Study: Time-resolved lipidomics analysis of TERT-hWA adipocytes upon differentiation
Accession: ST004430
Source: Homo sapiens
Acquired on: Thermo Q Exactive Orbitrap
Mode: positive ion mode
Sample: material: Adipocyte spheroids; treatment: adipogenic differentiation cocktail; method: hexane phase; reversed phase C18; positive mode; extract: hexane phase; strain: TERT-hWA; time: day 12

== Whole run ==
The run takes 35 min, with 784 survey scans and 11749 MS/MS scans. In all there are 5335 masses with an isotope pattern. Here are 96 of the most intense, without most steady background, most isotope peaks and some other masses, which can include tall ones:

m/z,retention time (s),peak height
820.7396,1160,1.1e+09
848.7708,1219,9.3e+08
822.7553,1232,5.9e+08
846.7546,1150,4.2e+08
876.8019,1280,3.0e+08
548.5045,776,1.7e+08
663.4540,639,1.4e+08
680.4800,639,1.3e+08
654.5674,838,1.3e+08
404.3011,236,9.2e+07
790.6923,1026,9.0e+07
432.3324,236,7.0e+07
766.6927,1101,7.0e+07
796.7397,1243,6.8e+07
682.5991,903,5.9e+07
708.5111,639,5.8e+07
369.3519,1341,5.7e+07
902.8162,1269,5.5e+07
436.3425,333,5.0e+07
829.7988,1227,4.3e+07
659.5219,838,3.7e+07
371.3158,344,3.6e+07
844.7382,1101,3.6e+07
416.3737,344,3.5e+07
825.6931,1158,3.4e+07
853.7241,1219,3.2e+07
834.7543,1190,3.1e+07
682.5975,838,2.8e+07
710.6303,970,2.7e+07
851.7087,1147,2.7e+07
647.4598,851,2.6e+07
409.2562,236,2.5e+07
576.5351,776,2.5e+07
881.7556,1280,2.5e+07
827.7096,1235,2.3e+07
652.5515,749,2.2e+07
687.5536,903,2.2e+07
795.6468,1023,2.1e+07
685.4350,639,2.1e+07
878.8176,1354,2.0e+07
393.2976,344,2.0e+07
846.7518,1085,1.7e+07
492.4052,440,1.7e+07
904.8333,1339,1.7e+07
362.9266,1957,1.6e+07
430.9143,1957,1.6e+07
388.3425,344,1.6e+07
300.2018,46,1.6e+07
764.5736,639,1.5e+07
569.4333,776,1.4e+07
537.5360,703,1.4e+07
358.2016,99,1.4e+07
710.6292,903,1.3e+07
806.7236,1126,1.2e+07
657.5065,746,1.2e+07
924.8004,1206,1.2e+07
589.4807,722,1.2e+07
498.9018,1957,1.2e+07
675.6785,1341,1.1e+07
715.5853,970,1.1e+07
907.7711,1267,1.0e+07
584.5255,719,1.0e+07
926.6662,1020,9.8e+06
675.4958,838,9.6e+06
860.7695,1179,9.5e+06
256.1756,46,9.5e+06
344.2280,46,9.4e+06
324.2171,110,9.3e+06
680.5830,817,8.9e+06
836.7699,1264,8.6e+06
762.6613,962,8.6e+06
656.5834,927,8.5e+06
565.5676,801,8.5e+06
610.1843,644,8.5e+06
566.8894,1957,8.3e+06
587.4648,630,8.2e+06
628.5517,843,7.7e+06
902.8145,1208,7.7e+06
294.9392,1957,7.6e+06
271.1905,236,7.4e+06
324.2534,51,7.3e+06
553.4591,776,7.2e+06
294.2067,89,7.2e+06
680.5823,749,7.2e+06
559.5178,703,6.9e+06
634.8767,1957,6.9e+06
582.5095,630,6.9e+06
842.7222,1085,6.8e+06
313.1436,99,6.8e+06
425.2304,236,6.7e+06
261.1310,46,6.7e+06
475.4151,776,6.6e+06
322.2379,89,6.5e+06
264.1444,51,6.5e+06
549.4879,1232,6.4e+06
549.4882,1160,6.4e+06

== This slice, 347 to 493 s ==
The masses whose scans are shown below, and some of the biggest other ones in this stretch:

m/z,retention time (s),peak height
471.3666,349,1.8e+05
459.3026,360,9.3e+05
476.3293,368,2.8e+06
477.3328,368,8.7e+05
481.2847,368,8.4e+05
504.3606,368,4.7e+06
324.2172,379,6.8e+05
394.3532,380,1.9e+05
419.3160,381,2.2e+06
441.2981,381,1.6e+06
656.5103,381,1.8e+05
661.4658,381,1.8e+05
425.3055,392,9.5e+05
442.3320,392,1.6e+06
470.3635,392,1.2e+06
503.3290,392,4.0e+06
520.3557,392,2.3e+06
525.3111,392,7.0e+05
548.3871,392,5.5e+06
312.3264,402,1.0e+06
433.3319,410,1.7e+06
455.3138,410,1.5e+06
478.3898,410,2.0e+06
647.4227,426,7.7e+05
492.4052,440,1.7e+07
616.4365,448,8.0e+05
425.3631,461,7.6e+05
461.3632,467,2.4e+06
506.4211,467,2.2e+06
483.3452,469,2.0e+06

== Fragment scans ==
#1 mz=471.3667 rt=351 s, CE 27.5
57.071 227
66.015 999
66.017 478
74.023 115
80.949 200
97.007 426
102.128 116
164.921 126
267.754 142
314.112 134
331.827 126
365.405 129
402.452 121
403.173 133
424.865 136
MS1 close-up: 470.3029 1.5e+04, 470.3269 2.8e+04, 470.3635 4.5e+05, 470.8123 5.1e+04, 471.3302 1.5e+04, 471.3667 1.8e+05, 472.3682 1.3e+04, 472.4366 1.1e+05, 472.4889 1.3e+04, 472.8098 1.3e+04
Small ions: 102.128 C6H16N+, 74.023 C2H4NO2+, 57.071 C4H9+. No formula scored well. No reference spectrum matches.

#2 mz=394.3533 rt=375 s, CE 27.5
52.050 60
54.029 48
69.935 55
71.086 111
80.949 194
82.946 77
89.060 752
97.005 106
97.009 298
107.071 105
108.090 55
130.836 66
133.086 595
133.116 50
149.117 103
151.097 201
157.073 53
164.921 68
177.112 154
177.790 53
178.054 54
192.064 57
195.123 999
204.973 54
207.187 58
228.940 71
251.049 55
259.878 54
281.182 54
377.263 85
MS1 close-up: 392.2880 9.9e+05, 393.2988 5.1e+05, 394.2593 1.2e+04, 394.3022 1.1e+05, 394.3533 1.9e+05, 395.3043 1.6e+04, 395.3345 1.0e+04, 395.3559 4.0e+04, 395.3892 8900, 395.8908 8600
C21H48NO5+; most likely C21H44O5 as [M+NH4]+. No structure assigned. Estimated probability 0.88. Class: Organooxygen compounds.
Peak formulas, by exact mass: 71.086 = C5H11+; 107.071 = C4H11O3+; 149.117 = C7H17O3+; 151.097 = C6H15O4+; 195.123 = C8H19O5+
Chance of each structure for C21H44O5 [M+NH4]+: 2-[2-[2-(2-tridecoxyethoxy)ethoxy]ethoxy]ethanol, CCCCCCCCCCCCCOCCOCCOCCOCCO, p=0.23; CCCCCCCCCCCC(C)OCCOCCOCCOCCO (in silico), p=0.04; none of these, p=0.73

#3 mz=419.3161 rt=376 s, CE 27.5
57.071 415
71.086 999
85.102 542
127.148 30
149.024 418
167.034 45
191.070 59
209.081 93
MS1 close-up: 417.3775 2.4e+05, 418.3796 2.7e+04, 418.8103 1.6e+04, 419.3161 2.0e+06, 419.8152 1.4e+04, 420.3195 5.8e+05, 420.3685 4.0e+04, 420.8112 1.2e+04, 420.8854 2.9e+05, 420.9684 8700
C26H43O4+ fits the precursor's mass; [M+H]+ of C26H42O4. Structure not assigned.
Peak formulas, by exact mass: 57.071 = C4H9+; 71.086 = C5H11+; 85.102 = C6H13+; 149.024 = C8H5O3+; 167.034 = C8H7O4+; 191.070 = C11H11O3+; 209.081 = C11H13O4+

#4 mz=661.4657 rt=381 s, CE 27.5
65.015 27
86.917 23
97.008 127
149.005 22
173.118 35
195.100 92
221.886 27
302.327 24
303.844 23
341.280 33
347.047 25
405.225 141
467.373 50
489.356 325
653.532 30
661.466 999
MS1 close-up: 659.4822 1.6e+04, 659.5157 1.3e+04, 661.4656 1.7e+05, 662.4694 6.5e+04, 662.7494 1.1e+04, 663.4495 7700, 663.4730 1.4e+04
Best ion formula, uncertain: C37H66NaO8+.
Peak formulas, by exact mass: 173.118 = C9H17O3+; 195.100 = C9H16NaO3+; 489.356 = C28H50NaO5+; 661.466 = precursor

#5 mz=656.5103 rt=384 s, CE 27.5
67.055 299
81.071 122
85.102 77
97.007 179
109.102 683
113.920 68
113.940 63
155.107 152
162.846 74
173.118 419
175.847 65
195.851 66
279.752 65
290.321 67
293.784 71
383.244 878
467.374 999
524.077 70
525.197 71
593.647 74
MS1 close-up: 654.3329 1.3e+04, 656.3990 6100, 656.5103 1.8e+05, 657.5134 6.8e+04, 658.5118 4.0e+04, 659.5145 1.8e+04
Best ion formula, uncertain: C37H70NO8+.
Peak formulas, by exact mass: 67.055 = C5H7+; 81.071 = C6H9+; 85.102 = C6H13+; 109.102 = C8H13+; 155.107 = C9H15O2+; 173.118 = C9H17O3+; 383.244 = C21H35O6+; 467.374 = C28H51O5+

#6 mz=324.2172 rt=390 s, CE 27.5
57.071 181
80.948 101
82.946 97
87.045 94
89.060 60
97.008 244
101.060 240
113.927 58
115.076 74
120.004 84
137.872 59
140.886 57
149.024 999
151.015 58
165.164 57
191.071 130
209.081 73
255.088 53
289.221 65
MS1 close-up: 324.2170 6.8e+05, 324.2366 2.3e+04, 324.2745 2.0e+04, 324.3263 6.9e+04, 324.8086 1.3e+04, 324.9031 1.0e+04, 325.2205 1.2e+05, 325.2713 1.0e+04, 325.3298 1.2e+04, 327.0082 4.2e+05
Composition C18H30NO4+; not identified further. Estimated probability 0.93.
Peak formulas, by exact mass: 57.071 = C4H9+; 87.045 = C4H7O2+; 101.060 = C5H9O2+; 115.076 = C6H11O2+; 149.024 = C8H5O3+; 165.164 = C12H21+; 209.081 = C11H13O4+
Chance of each structure for C18H26O4 [M+NH4]+: 2-O-heptyl 1-O-propyl benzene-1,2-dicarboxylate, CCCCCCCOC(=O)c1ccccc1C(=O)OCCC, p=0.11; 4-O-heptyl 1-O-propyl benzene-1,4-dicarboxylate, CCCCCCCOC(=O)c1ccc(C(=O)OCCC)cc1, p=0.05; CCCOC(=O)c1ccccc1C(=O)OC(C(C)C)C(C)C, p=0.04; none of these, p=0.80

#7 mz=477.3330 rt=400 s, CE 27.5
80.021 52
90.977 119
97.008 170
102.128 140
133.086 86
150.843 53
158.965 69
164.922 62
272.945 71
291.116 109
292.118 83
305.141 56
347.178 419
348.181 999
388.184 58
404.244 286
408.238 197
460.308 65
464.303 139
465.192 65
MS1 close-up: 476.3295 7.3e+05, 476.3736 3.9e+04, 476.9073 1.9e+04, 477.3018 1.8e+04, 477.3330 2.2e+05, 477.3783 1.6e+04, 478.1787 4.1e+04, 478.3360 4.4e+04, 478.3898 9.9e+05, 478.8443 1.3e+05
Best ion formula, uncertain: C28H47NO3P+. What was isolated is the M+1 isotope of that ion.

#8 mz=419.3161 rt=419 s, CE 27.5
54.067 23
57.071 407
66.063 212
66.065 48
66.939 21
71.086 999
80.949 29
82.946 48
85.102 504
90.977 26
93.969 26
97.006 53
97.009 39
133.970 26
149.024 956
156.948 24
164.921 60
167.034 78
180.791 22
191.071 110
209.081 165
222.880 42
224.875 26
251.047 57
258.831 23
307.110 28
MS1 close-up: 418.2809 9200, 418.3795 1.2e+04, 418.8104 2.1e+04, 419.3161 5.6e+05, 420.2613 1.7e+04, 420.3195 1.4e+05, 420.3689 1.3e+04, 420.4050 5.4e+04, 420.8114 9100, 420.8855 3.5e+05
Ranked ion formulas (unconfirmed): C26H43O4+, score 0.90. If right, neutral C26H42O4, [M+H]+. If C26H43O4+: fragments: 209.081 C11H13O4+, 191.071 C11H11O3+, 167.034 C8H7O4+, 149.024 C8H5O3+, 85.102 C6H13+, 71.086 C5H11+, 57.071 C4H9+. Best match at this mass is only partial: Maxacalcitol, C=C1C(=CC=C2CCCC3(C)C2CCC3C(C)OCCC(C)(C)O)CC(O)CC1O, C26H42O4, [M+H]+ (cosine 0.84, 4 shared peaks).

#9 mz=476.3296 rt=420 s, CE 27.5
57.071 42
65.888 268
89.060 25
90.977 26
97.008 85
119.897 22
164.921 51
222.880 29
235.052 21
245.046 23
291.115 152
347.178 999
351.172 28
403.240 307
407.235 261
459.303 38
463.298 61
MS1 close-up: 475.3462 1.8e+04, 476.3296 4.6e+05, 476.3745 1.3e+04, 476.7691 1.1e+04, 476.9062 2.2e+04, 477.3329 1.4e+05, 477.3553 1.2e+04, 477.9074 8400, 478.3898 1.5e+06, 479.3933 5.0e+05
[M+NH4]+ of C28H43O3P; best candidate, uncertain: bis(2,4-ditert-butylphenyl) hydrogen phosphite, CC(C)(C)c1ccc(OP(O)Oc2ccc(C(C)(C)C)cc2C(C)(C)C)c(C(C)(C)C)c1. Estimated probability 0.52. Class: Benzene and substituted derivatives. This scan alone may not settle the call.
Peak formulas, by exact mass: 57.071 = C4H9+; 291.115 = C16H20O3P+; 347.178 = C20H28O3P+; 403.240 = C24H36O3P+ (loss of C4H11N)
Chance of each structure for C28H43O3P [M+NH4]+: bis(2,4-ditert-butylphenyl) hydrogen phosphite, CC(C)(C)c1ccc(OP(O)Oc2ccc(C(C)(C)C)cc2C(C)(C)C)c(C(C)(C)C)c1, p=0.52; none of these, p=0.48

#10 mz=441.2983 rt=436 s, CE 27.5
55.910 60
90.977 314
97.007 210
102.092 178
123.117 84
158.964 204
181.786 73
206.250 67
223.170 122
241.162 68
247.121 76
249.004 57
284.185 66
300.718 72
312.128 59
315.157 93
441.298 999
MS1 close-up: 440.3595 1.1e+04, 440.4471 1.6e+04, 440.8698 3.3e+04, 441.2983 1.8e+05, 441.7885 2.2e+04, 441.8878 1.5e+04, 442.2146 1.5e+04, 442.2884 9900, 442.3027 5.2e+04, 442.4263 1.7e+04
This mass peaks at the same time as that of scan 3, and the two masses fit one molecule, C26H42O4, as [M+H]+ there and [M+Na]+ here. That would make the ion C26H42NaO4+.

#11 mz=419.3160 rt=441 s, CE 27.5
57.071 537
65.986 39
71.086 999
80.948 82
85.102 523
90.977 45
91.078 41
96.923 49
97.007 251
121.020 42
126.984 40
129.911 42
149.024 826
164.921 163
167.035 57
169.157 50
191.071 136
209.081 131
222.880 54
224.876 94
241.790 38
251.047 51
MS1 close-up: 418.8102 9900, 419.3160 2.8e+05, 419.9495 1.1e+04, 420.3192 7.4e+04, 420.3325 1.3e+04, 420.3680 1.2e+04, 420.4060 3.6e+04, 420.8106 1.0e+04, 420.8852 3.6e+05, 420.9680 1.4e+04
Ranked ion formulas (unconfirmed): C26H43O4+, score 0.89. If right, neutral C26H42O4, [M+H]+. If C26H43O4+: fragments: 209.081 C11H13O4+, 191.071 C11H11O3+, 167.035 C8H7O4+, 149.024 C8H5O3+, 85.102 C6H13+, 71.086 C5H11+, 57.071 C4H9+. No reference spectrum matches.

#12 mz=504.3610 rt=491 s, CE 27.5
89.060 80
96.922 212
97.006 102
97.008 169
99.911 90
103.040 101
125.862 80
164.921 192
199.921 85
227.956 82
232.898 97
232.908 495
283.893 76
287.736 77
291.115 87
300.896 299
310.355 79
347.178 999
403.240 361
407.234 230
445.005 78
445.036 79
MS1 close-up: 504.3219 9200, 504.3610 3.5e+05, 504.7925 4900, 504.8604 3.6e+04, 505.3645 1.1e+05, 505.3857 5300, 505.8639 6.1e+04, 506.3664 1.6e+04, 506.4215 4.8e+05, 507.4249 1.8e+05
Small ions: 103.040 C4H7O3+, 89.060 C4H9O2+. No formula scored well. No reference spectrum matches.

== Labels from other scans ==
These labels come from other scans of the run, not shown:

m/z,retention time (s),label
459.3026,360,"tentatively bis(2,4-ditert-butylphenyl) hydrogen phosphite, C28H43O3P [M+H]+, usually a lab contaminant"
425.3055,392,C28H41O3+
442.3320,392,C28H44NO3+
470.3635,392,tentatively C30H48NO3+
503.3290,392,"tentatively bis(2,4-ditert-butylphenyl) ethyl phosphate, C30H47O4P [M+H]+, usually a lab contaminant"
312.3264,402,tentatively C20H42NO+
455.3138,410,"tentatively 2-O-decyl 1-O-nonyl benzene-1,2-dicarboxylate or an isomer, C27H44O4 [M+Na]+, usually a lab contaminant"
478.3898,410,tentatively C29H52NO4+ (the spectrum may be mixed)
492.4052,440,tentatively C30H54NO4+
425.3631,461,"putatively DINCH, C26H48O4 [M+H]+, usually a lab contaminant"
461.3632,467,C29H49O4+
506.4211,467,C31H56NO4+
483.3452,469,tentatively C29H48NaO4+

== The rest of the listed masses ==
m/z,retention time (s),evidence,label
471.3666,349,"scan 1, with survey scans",probably an isotope peak of 470.3635
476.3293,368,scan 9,"tentatively bis(2,4-ditert-butylphenyl) hydrogen phosphite, C28H43O3P [M+NH4]+, usually a lab contaminant"
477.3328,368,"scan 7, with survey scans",probably an isotope peak of 476.3293
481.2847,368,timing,"probably [M+Na]+ of the molecule that gives 476.3293 (C28H43O3P), usually a lab contaminant"
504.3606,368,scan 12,unknown
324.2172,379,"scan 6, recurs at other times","C18H30NO4+ (perhaps background, or a peak's tail)"
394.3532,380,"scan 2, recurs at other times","probably C21H44O5 [M+NH4]+ (perhaps background, or a peak's tail)"
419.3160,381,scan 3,probably C26H42O4 [M+H]+
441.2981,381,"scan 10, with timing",probably [M+Na]+ of the molecule that gives 419.3160 (C26H42O4)
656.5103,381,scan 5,tentatively C37H70NO8+
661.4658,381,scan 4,tentatively C37H66NaO8+
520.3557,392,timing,"probably [M+NH4]+ of the molecule that gives 503.3290 (tentatively bis(2,4-ditert-butylphenyl) ethyl phosphate), usually a lab contaminant"
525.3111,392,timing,"probably [M+Na]+ of the molecule that gives 503.3290 (tentatively bis(2,4-ditert-butylphenyl) ethyl phosphate), usually a lab contaminant"
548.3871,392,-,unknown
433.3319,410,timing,"probably [M+H]+ of the molecule that gives 455.3138 (C27H44O4), usually a lab contaminant"
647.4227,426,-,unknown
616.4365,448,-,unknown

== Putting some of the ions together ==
- At 368 s, 2 masses probably come from one molecule, tentatively bis(2,4-ditert-butylphenyl) hydrogen phosphite (C28H43O3P), usually a lab contaminant: 476.3293 [M+NH4]+ and 481.2847 [M+Na]+.
- At 381 s, 2 masses probably come from one molecule, C26H42O4: 419.3160 [M+H]+ and 441.2981 [M+Na]+.
- At 392 s, 3 masses probably come from one molecule, tentatively bis(2,4-ditert-butylphenyl) ethyl phosphate (C30H47O4P), usually a lab contaminant: 503.3290 [M+H]+, 525.3111 [M+Na]+ and 520.3557 [M+NH4]+.
- At 410 s, 2 masses probably come from one molecule, tentatively 2-O-decyl 1-O-nonyl benzene-1,2-dicarboxylate or an isomer (C27H44O4), usually a lab contaminant: 455.3138 [M+Na]+ and 433.3319 [M+H]+.